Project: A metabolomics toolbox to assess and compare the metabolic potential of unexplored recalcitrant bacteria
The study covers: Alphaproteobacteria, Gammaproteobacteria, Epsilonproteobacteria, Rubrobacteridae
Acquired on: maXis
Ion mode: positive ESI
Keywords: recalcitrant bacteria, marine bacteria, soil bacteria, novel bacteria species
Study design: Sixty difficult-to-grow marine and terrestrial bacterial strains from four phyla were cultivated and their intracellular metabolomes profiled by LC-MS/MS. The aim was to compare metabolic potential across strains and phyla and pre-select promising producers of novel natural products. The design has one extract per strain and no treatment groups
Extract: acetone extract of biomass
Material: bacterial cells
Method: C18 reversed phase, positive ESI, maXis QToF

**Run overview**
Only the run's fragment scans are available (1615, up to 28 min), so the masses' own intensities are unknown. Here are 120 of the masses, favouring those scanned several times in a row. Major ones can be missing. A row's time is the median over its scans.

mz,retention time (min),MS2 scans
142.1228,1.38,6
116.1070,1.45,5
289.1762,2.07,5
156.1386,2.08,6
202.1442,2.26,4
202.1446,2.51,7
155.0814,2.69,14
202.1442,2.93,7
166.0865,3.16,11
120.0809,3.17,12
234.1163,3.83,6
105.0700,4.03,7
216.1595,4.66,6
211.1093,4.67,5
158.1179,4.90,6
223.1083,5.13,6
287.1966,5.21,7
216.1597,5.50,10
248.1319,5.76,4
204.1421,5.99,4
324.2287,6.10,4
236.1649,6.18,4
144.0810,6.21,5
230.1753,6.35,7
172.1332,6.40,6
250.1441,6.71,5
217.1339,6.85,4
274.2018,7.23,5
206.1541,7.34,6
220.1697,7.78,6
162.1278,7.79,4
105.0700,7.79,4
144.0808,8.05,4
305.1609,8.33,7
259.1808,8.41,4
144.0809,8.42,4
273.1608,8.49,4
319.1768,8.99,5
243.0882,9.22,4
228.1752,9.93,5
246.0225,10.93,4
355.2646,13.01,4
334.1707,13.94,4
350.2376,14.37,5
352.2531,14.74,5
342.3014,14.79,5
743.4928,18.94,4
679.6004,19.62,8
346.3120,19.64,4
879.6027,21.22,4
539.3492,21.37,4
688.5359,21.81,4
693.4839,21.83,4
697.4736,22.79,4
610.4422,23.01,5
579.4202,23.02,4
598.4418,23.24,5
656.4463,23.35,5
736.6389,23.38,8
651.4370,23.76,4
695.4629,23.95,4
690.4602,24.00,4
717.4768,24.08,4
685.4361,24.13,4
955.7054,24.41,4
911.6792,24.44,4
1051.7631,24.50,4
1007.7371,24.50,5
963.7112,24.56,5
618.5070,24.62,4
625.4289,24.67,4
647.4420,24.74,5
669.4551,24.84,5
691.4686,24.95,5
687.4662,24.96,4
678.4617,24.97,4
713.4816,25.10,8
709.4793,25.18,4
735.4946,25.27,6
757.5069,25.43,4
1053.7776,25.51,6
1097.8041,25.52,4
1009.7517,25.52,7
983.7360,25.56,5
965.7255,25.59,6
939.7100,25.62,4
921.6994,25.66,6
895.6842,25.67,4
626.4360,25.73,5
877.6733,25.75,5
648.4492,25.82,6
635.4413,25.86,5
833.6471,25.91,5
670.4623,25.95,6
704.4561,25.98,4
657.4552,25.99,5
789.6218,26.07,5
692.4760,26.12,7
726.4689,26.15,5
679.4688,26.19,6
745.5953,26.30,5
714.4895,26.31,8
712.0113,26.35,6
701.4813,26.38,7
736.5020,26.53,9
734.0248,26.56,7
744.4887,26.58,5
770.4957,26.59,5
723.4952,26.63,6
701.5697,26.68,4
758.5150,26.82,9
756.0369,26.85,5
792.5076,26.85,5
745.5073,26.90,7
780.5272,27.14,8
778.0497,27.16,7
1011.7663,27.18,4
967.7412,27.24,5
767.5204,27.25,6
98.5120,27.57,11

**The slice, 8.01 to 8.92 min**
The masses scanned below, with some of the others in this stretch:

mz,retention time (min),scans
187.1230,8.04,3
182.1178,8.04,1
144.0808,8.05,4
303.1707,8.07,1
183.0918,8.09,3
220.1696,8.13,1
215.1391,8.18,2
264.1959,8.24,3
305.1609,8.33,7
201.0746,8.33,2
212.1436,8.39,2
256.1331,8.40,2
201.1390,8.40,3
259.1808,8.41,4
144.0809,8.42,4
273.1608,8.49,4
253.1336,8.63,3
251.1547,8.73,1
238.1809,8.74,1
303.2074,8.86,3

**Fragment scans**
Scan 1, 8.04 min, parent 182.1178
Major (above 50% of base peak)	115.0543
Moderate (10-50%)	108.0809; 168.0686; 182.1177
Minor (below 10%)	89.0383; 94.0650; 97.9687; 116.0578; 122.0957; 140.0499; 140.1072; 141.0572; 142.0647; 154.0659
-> Ion C10H16NO2+, likely [M+H]+ of C10H15NO2; structure open. Estimated probability 0.86.
Peaks:
  m/z 89.0383 C7H5+
  m/z 94.0650 C6H8N+ (C4H8O2 lost)
  m/z 108.0809 C7H10N+ (C3H6O2 lost)
  m/z 115.0543 C9H7+
  m/z 122.0957 C8H12N+ (C2H4O2 lost)
  m/z 140.1072 C8H14NO+ (C2H2O lost)
  m/z 182.1177 C10H16NO2+ precursor

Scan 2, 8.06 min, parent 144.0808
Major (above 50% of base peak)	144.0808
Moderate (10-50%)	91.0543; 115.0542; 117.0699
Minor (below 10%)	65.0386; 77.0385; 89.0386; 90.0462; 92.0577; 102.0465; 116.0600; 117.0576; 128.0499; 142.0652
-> Ion formula C10H10N+; adduct and structure open. Estimated probability 1.00. Likely class: Indoles and derivatives.
Peaks:
  m/z 65.0386 C5H5+ (C5H5N lost)
  m/z 77.0385 C6H5+ (C4H5N lost)
  m/z 89.0386 C7H5+ (C3H5N lost)
  m/z 91.0543 C7H7+ (C3H3N lost)
  m/z 115.0542 C9H7+ (CH3N lost)
  m/z 117.0699 C9H9+ (HCN lost)
  m/z 128.0499 C9H6N+ (CH4 lost)
  m/z 144.0808 C10H10N+ precursor

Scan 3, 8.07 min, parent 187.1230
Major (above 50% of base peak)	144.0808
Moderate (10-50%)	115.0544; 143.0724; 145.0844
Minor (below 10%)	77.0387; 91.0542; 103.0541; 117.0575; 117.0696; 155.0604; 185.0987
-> Ion formula C12H15N2+; adduct and structure open. Estimated probability 0.99.
Peaks:
  m/z 91.0542 C7H7+ (C5H8N2 lost)
  m/z 115.0544 C9H7+ (C3H8N2 lost)
  m/z 117.0696 C9H9+ (C3H6N2 lost)
  m/z 144.0808 C10H10N+ (C2H5N lost)

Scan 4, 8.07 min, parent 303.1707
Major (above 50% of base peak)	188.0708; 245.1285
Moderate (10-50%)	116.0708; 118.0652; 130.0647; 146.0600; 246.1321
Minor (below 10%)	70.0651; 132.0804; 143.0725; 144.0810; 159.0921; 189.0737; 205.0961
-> Ion C17H23N2O3+, likely [M+H]+ of C17H22N2O3; structure open. Estimated probability 0.98. Likely class: Carboxylic acids and derivatives.
Peaks:
  m/z 70.0651 C4H8N+
  m/z 116.0708 C5H10NO2+ (C12H13NO lost)
  m/z 118.0652 C8H8N+ (C9H15NO3 lost)
  m/z 130.0647 C9H8N+ (C8H15NO3 lost)
  m/z 132.0804 C9H10N+ (C8H13NO3 lost)
  m/z 144.0810 C10H10N+ (C7H13NO3 lost)
  m/z 146.0600 C9H8NO+ (C8H15NO2 lost)
  m/z 159.0921 C10H11N2+ (C7H12O3 lost)
  m/z 188.0708 C11H10NO2+ (C6H13NO lost)
  m/z 205.0961 C11H13N2O2+ (C6H10O lost)
  m/z 245.1285 C14H17N2O2+ (C3H6O lost)

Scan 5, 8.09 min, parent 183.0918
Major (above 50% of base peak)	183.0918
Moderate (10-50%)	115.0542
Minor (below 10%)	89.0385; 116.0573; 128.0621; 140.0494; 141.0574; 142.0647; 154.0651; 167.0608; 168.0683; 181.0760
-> Harman, C12H10N2, [M+H]+, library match (level 2). SMILES Cc1nccc2c1[nH]c1ccccc12.
Peaks:
  m/z 89.0385 C7H5+ (C5H6N2 lost)
  m/z 115.0542 C9H7+ (C3H4N2 lost)
  m/z 140.0494 C10H6N+ (C2H5N lost)
  m/z 142.0647 C10H8N+ (C2H3N lost)
  m/z 154.0651 C11H8N+ (CH3N lost)
  m/z 167.0608 C11H7N2+ (CH4 lost)
  m/z 183.0918 C12H11N2+ precursor

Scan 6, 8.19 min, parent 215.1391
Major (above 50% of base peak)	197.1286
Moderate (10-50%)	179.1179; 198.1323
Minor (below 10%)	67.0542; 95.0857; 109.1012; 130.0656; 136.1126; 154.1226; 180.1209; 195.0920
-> Putatively Dethiobiotin (C10H18N2O3, [M+H]+): CC1NC(=O)NC1CCCCCC(=O)O.
Peaks:
  m/z 95.0857 C7H11+ (C3H8N2O3 lost)
  m/z 109.1012 C8H13+ (C2H6N2O3 lost)
  m/z 136.1126 C9H14N+ (CH5NO3 lost)
  m/z 154.1226 C9H16NO+ (CH3NO2 lost)
  m/z 179.1179 C10H15N2O+ (2 H2O lost)
  m/z 197.1286 C10H17N2O2+ (H2O lost)

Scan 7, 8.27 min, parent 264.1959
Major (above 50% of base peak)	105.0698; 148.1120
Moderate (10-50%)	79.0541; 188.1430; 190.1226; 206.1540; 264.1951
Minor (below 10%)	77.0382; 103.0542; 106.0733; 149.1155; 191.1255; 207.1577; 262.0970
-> Ion formula C16H26NO2+; adduct and structure open. Estimated probability 1.00.
Peaks:
  m/z 77.0382 C6H5+ (C10H21NO2 lost)
  m/z 79.0541 C6H7+ (C10H19NO2 lost)
  m/z 103.0542 C8H7+ (C8H19NO2 lost)
  m/z 105.0698 C8H9+ (C8H17NO2 lost)
  m/z 148.1120 C10H14N+ (C6H12O2 lost)
  m/z 188.1430 C13H18N+ (C3H8O2 lost)
  m/z 190.1226 C12H16NO+ (C4H10O lost)
  m/z 206.1540 C13H20NO+ (C3H6O lost)
  m/z 264.1951 C16H26NO2+ precursor

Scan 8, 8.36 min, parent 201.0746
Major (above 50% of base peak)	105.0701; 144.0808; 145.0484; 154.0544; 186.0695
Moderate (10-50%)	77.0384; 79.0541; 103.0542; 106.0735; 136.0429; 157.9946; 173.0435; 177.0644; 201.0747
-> Likely calcium adduct ion: CaC7H17N2S+. Estimated probability 0.53.

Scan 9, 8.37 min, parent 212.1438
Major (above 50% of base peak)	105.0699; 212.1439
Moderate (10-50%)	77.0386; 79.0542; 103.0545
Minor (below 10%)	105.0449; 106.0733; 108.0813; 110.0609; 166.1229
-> Ion formula C15H18N+; adduct and structure open. Estimated probability 1.00.
Possible structures for C15H18N [M]+ (probability):
  3,5-dimethyl-1-[(3-methylphenyl)methyl]pyridin-1-ium, Cc1cccc(C[n+]2cc(C)cc(C)c2)c1 0.08
  2,4-dimethyl-1-[(3-methylphenyl)methyl]pyridin-1-ium, Cc1cccc(C[n+]2ccc(C)cc2C)c1 0.05
  3,4-dimethyl-1-[(3-methylphenyl)methyl]pyridin-1-ium, Cc1cccc(C[n+]2ccc(C)c(C)c2)c1 0.05
  3-ethyl-1-[(2-methylphenyl)methyl]pyridin-1-ium, CCc1ccc[n+](Cc2ccccc2C)c1 0.04
  something else 0.78
Peaks:
  m/z 77.0386 C6H5+ (C9H13N lost)
  m/z 79.0542 C6H7+ (C9H11N lost)
  m/z 103.0545 C8H7+ (C7H11N lost)
  m/z 105.0699 C8H9+ (C7H9N lost)
  m/z 212.1439 C15H18N+ precursor

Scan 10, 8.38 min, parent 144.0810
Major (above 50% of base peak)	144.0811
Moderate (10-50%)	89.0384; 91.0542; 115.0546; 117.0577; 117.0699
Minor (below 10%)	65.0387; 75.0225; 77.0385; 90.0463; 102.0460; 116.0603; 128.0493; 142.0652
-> Ion formula C10H10N+; adduct and structure open. Estimated probability 1.00. Likely class: Indoles and derivatives.
Peaks:
  m/z 65.0387 C5H5+ (C5H5N lost)
  m/z 77.0385 C6H5+ (C4H5N lost)
  m/z 89.0384 C7H5+ (C3H5N lost)
  m/z 91.0542 C7H7+ (C3H3N lost)
  m/z 115.0546 C9H7+ (CH3N lost)
  m/z 117.0699 C9H9+ (HCN lost)
  m/z 128.0493 C9H6N+ (CH4 lost)
  m/z 144.0811 C10H10N+ precursor

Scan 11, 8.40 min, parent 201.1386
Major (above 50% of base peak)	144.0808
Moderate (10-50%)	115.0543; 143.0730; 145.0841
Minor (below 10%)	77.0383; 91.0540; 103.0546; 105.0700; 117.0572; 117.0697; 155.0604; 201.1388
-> Ion formula C13H17N2+; adduct and structure open. Estimated probability 1.00. Likely class: Indoles and derivatives.
Peaks:
  m/z 91.0540 C7H7+ (C6H10N2 lost)
  m/z 115.0543 C9H7+ (C4H10N2 lost)
  m/z 117.0697 C9H9+ (C4H8N2 lost)
  m/z 144.0808 C10H10N+ (C3H7N lost)
  m/z 201.1388 C13H17N2+ precursor

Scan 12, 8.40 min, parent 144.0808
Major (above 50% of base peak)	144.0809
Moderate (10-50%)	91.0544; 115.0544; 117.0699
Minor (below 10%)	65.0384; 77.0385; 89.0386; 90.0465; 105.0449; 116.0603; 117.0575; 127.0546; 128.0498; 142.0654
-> Ion formula C10H10N+; adduct and structure open. Estimated probability 1.00. Likely class: Indoles and derivatives.
Peaks:
  m/z 65.0384 C5H5+ (C5H5N lost)
  m/z 77.0385 C6H5+ (C4H5N lost)
  m/z 89.0386 C7H5+ (C3H5N lost)
  m/z 91.0544 C7H7+ (C3H3N lost)
  m/z 115.0544 C9H7+ (CH3N lost)
  m/z 117.0699 C9H9+ (HCN lost)
  m/z 127.0546 C10H7+ (NH3 lost)
  m/z 128.0498 C9H6N+ (CH4 lost)
  m/z 144.0809 C10H10N+ precursor

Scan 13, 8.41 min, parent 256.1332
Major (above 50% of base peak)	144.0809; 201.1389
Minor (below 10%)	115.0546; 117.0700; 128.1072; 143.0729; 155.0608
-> Tentative composition C16H18NO2+. Estimated probability 0.76.
Peaks:
  m/z 117.0700 C9H9+ (C7H9NO2 lost)
  m/z 144.0809 C10H10N+ (C6H8O2 lost)

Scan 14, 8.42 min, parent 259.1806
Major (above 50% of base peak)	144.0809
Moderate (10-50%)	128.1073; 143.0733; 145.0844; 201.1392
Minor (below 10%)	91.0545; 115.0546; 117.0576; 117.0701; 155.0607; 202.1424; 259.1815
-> Ion C16H23N2O+, likely [M+H]+ of C16H22N2O; structure open. Estimated probability 1.00.
Possible structures for C16H22N2O [M+H]+ (probability):
  CC(=O)CC(C)(C)NCCc1c[nH]c2ccccc12 (in silico) 0.13
  something else 0.87
Peaks:
  m/z 115.0546 C9H7+ (C7H16N2O lost)
  m/z 117.0701 C9H9+ (C7H14N2O lost)
  m/z 128.1073 C7H14NO+ (C9H9N lost)
  m/z 144.0809 C10H10N+ (C6H13NO lost)
  m/z 201.1392 C13H17N2+ (C3H6O lost)
  m/z 259.1815 C16H23N2O+ precursor

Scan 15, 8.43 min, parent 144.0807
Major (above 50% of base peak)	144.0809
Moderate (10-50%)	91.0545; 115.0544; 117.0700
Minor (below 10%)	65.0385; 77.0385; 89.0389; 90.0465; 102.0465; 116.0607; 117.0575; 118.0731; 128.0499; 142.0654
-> Ion formula C10H10N+; adduct and structure open. Estimated probability 1.00. Likely class: Indoles and derivatives.
Peaks:
  m/z 65.0385 C5H5+ (C5H5N lost)
  m/z 77.0385 C6H5+ (C4H5N lost)
  m/z 89.0389 C7H5+ (C3H5N lost)
  m/z 91.0545 C7H7+ (C3H3N lost)
  m/z 115.0544 C9H7+ (CH3N lost)
  m/z 117.0700 C9H9+ (HCN lost)
  m/z 128.0499 C9H6N+ (CH4 lost)
  m/z 144.0809 C10H10N+ precursor

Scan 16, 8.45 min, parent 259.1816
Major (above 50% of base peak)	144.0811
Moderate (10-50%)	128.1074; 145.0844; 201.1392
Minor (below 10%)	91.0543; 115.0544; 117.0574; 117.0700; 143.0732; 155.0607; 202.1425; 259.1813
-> Ion C16H23N2O+, likely [M+H]+ of C16H22N2O; structure open. Estimated probability 1.00. Likely class: Indoles and derivatives.
Possible structures for C16H22N2O [M+H]+ (probability):
  CC(=O)CC(C)(C)NCCc1c[nH]c2ccccc12 (in silico) 0.13
  something else 0.87
Peaks:
  m/z 115.0544 C9H7+ (C7H16N2O lost)
  m/z 117.0700 C9H9+ (C7H14N2O lost)
  m/z 128.1074 C7H14NO+ (C9H9N lost)
  m/z 144.0811 C10H10N+ (C6H13NO lost)
  m/z 201.1392 C13H17N2+ (C3H6O lost)
  m/z 259.1813 C16H23N2O+ precursor

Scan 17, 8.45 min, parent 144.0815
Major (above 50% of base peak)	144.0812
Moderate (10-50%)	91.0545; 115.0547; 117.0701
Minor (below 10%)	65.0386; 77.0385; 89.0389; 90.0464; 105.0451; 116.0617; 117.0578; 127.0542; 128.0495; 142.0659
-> Ion formula C10H10N+; adduct and structure open. Estimated probability 1.00. Likely class: Indoles and derivatives.
Peaks:
  m/z 65.0386 C5H5+ (C5H5N lost)
  m/z 77.0385 C6H5+ (C4H5N lost)
  m/z 89.0389 C7H5+ (C3H5N lost)
  m/z 91.0545 C7H7+ (C3H3N lost)
  m/z 115.0547 C9H7+ (CH3N lost)
  m/z 117.0701 C9H9+ (HCN lost)
  m/z 127.0542 C10H7+ (NH3 lost)
  m/z 128.0495 C9H6N+ (CH4 lost)
  m/z 144.0812 C10H10N+ precursor

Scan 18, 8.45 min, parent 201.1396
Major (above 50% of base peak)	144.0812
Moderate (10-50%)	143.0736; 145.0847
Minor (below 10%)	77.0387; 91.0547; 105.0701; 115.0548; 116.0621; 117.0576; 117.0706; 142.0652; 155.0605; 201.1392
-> Ion formula C13H17N2+; adduct and structure open. Estimated probability 1.00. Likely class: Indoles and derivatives.
Peaks:
  m/z 91.0547 C7H7+ (C6H10N2 lost)
  m/z 115.0548 C9H7+ (C4H10N2 lost)
  m/z 117.0706 C9H9+ (C4H8N2 lost)
  m/z 144.0812 C10H10N+ (C3H7N lost)
  m/z 201.1392 C13H17N2+ precursor

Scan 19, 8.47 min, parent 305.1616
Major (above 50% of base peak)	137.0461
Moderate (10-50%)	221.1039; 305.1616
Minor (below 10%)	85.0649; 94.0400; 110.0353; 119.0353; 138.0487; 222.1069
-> Ion C15H21N4O3+, likely [M+H]+ of C15H20N4O3; structure open. Estimated probability 0.96.
Peaks:
  m/z 110.0353 C4H4N3O+ (C11H17NO2 lost)
  m/z 119.0353 C5H3N4+ (C10H18O3 lost)
  m/z 137.0461 C5H5N4O+ (C10H16O2 lost)
  m/z 221.1039 C10H13N4O2+ (C5H8O lost)
  m/z 305.1616 C15H21N4O3+ precursor

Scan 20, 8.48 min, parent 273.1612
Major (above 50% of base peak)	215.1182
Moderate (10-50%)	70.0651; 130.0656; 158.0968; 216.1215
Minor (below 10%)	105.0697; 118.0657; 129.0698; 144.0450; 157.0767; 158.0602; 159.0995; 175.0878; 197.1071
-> Tentative composition C16H21N2O2+. Another ion of the same compound would help confirm this. Estimated probability 0.61.
Peaks:
  m/z 70.0651 C4H8N+
  m/z 118.0657 C8H8N+ (C8H13NO2 lost)
  m/z 130.0656 C9H8N+ (C7H13NO2 lost)
  m/z 144.0450 C9H6NO+ (C7H15NO lost)
  m/z 157.0767 C10H9N2+ (C6H12O2 lost)
  m/z 158.0968 C11H12N+ (C5H9NO2 lost)
  m/z 215.1182 C13H15N2O+ (C3H6O lost)

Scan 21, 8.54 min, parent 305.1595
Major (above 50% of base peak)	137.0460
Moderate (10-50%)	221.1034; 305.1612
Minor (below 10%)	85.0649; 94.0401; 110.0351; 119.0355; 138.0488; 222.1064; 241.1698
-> Ion C15H21N4O3+, likely [M+H]+ of C15H20N4O3; structure open. Estimated probability 0.96.
Peaks:
  m/z 85.0649 C5H9O+
  m/z 110.0351 C4H4N3O+ (C11H17NO2 lost)
  m/z 119.0355 C5H3N4+ (C10H18O3 lost)
  m/z 137.0460 C5H5N4O+ (C10H16O2 lost)
  m/z 221.1034 C10H13N4O2+ (C5H8O lost)
  m/z 305.1612 C15H21N4O3+ precursor

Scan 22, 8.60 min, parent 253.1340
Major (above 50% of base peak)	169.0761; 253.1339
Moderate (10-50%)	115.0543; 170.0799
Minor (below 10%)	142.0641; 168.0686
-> Ion C16H17N2O+, likely [M+H]+ of C16H16N2O; structure open. Estimated probability 0.78.
Peaks:
  m/z 115.0543 C9H7+ (C7H10N2O lost)
  m/z 169.0761 C11H9N2+ (C5H8O lost)
  m/z 253.1339 C16H17N2O+ precursor

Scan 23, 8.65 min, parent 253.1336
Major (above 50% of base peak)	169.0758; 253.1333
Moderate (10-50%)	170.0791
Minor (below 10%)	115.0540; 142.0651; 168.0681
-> Ion C16H17N2O+, likely [M+H]+ of C16H16N2O; structure open. Estimated probability 0.78.
Peaks:
  m/z 115.0540 C9H7+ (C7H10N2O lost)
  m/z 169.0758 C11H9N2+ (C5H8O lost)
  m/z 253.1333 C16H17N2O+ precursor

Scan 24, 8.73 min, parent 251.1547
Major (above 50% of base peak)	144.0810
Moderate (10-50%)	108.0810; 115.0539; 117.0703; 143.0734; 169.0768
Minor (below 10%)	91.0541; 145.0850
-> Ion formula C17H19N2+; adduct and structure open. Estimated probability 0.99. Likely class: Indoles and derivatives.
Possible structures for C17H19N2 [M]+ (probability):
  Cc1cc(C)c[n+](CCc2c[nH]c3ccccc23)c1 (in silico) 0.15
  3-[2-(2,3-dimethylpyridin-1-ium-1-yl)ethyl]-1H-indole, Cc1ccc[n+](CCc2c[nH]c3ccccc23)c1C 0.06
  3-[2-(3-ethylpyridin-1-ium-1-yl)ethyl]-1H-indole, CCc1ccc[n+](CCc2c[nH]c3ccccc23)c1 0.04
  Cc1cc[n+](CCc2c[nH]c3ccccc23)c(C)c1 (in silico) 0.04
  something else 0.71
Peaks:
  m/z 108.0810 C7H10N+ (C10H9N lost)
  m/z 115.0539 C9H7+ (C8H12N2 lost)
  m/z 117.0703 C9H9+ (C8H10N2 lost)
  m/z 144.0810 C10H10N+ (C7H9N lost)
  m/z 169.0768 C11H9N2+ (C6H10 lost)

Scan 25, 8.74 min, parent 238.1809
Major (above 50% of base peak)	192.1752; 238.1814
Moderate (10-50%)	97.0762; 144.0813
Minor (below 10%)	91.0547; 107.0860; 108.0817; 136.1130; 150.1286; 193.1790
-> Ion C14H24NO2+, likely [M+H]+ of C14H23NO2; structure open. Estimated probability 0.85. Likely class: Carboxylic acids and derivatives.
Peaks:
  m/z 91.0547 C7H7+ (C7H17NO2 lost)
  m/z 107.0860 C8H11+ (C6H13NO2 lost)
  m/z 108.0817 C7H10N+ (C7H14O2 lost)
  m/z 136.1130 C9H14N+ (C5H10O2 lost)
  m/z 150.1286 C10H16N+ (C4H8O2 lost)
  m/z 192.1752 C13H22N+ (CH2O2 lost)
  m/z 238.1814 C14H24NO2+ precursor

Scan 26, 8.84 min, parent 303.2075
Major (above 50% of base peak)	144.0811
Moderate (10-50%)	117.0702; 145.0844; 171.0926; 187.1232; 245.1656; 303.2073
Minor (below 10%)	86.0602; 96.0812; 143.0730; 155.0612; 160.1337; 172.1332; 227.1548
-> Ion C18H27N2O2+, likely [M+H]+ of C18H26N2O2; structure open. Estimated probability 0.97. Likely class: Indoles and derivatives.
Possible structures for C18H26N2O2 [M+H]+ (probability):
  CC(CC(=O)CC(C)(C)O)NCCc1c[nH]c2ccccc12 (in silico) 0.12
  something else 0.88
Peaks:
  m/z 86.0602 C4H8NO+
  m/z 96.0812 C6H10N+
  m/z 117.0702 C9H9+ (C9H18N2O2 lost)
  m/z 144.0811 C10H10N+ (C8H17NO2 lost)
  m/z 155.0612 C10H7N2+
  m/z 160.1337 C8H18NO2+ (C10H9N lost)
  m/z 171.0926 C11H11N2+ (C7H16O2 lost)
  m/z 172.1332 C9H18NO2+ (C9H9N lost)
  m/z 187.1232 C12H15N2+ (C6H12O2 lost)
  m/z 227.1548 C15H19N2+ (C3H8O2 lost)
  m/z 245.1656 C15H21N2O+ (C3H6O lost)
  m/z 303.2073 C18H27N2O2+ precursor

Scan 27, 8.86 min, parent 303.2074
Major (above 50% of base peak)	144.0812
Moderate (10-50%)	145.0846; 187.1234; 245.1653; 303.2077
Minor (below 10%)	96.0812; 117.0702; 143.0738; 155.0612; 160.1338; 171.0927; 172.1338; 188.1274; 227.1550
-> Ion C18H27N2O2+, likely [M+H]+ of C18H26N2O2; structure open. Estimated probability 0.97. Likely class: Indoles and derivatives.
Possible structures for C18H26N2O2 [M+H]+ (probability):
  CC(CC(=O)CC(C)(C)O)NCCc1c[nH]c2ccccc12 (in silico) 0.12
  something else 0.88
Peaks:
  m/z 96.0812 C6H10N+
  m/z 117.0702 C9H9+ (C9H18N2O2 lost)
  m/z 144.0812 C10H10N+ (C8H17NO2 lost)
  m/z 155.0612 C10H7N2+
  m/z 160.1338 C8H18NO2+ (C10H9N lost)
  m/z 171.0927 C11H11N2+ (C7H16O2 lost)
  m/z 172.1338 C9H18NO2+ (C9H9N lost)
  m/z 187.1234 C12H15N2+ (C6H12O2 lost)
  m/z 227.1550 C15H19N2+ (C3H8O2 lost)
  m/z 245.1653 C15H21N2O+ (C3H6O lost)
  m/z 303.2077 C18H27N2O2+ precursor

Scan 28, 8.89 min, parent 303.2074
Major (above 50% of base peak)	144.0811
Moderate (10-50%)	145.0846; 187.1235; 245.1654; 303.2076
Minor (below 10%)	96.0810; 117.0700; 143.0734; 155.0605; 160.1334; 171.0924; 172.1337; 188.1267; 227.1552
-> Ion C18H27N2O2+, likely [M+H]+ of C18H26N2O2; structure open. Estimated probability 0.97. Likely class: Indoles and derivatives.
Possible structures for C18H26N2O2 [M+H]+ (probability):
  CC(CC(=O)CC(C)(C)O)NCCc1c[nH]c2ccccc12 (in silico) 0.12
  something else 0.88
Peaks:
  m/z 96.0810 C6H10N+
  m/z 117.0700 C9H9+ (C9H18N2O2 lost)
  m/z 144.0811 C10H10N+ (C8H17NO2 lost)
  m/z 155.0605 C10H7N2+
  m/z 160.1334 C8H18NO2+ (C10H9N lost)
  m/z 171.0924 C11H11N2+ (C7H16O2 lost)
  m/z 172.1337 C9H18NO2+ (C9H9N lost)
  m/z 187.1235 C12H15N2+ (C6H12O2 lost)
  m/z 227.1552 C15H19N2+ (C3H8O2 lost)
  m/z 245.1654 C15H21N2O+ (C3H6O lost)
  m/z 303.2076 C18H27N2O2+ precursor

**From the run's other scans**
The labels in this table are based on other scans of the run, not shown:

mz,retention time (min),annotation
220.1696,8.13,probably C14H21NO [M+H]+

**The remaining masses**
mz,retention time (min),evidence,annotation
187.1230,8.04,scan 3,C12H15N2+
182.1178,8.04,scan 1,probably C10H15NO2 [M+H]+
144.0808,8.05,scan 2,C10H10N+
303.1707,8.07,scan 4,probably C17H22N2O3 [M+H]+
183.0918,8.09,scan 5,"putatively Harman, C12H10N2 [M+H]+"
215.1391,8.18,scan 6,"putatively Dethiobiotin, C10H18N2O3 [M+H]+"
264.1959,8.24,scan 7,C16H26NO2+
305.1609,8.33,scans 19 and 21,probably C15H20N4O3 [M+H]+
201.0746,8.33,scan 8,probably a calcium adduct ion
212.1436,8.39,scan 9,C15H18N+
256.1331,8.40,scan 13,tentatively C16H18NO2+
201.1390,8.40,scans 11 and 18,C13H17N2+
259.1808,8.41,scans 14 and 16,probably C16H22N2O [M+H]+
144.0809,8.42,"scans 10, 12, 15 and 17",C10H10N+
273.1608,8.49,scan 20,tentatively C16H21N2O2+
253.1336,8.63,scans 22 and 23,probably C16H16N2O [M+H]+
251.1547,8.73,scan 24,C17H19N2+
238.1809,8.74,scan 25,probably C14H23NO2 [M+H]+
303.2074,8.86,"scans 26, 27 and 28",probably C18H26N2O2 [M+H]+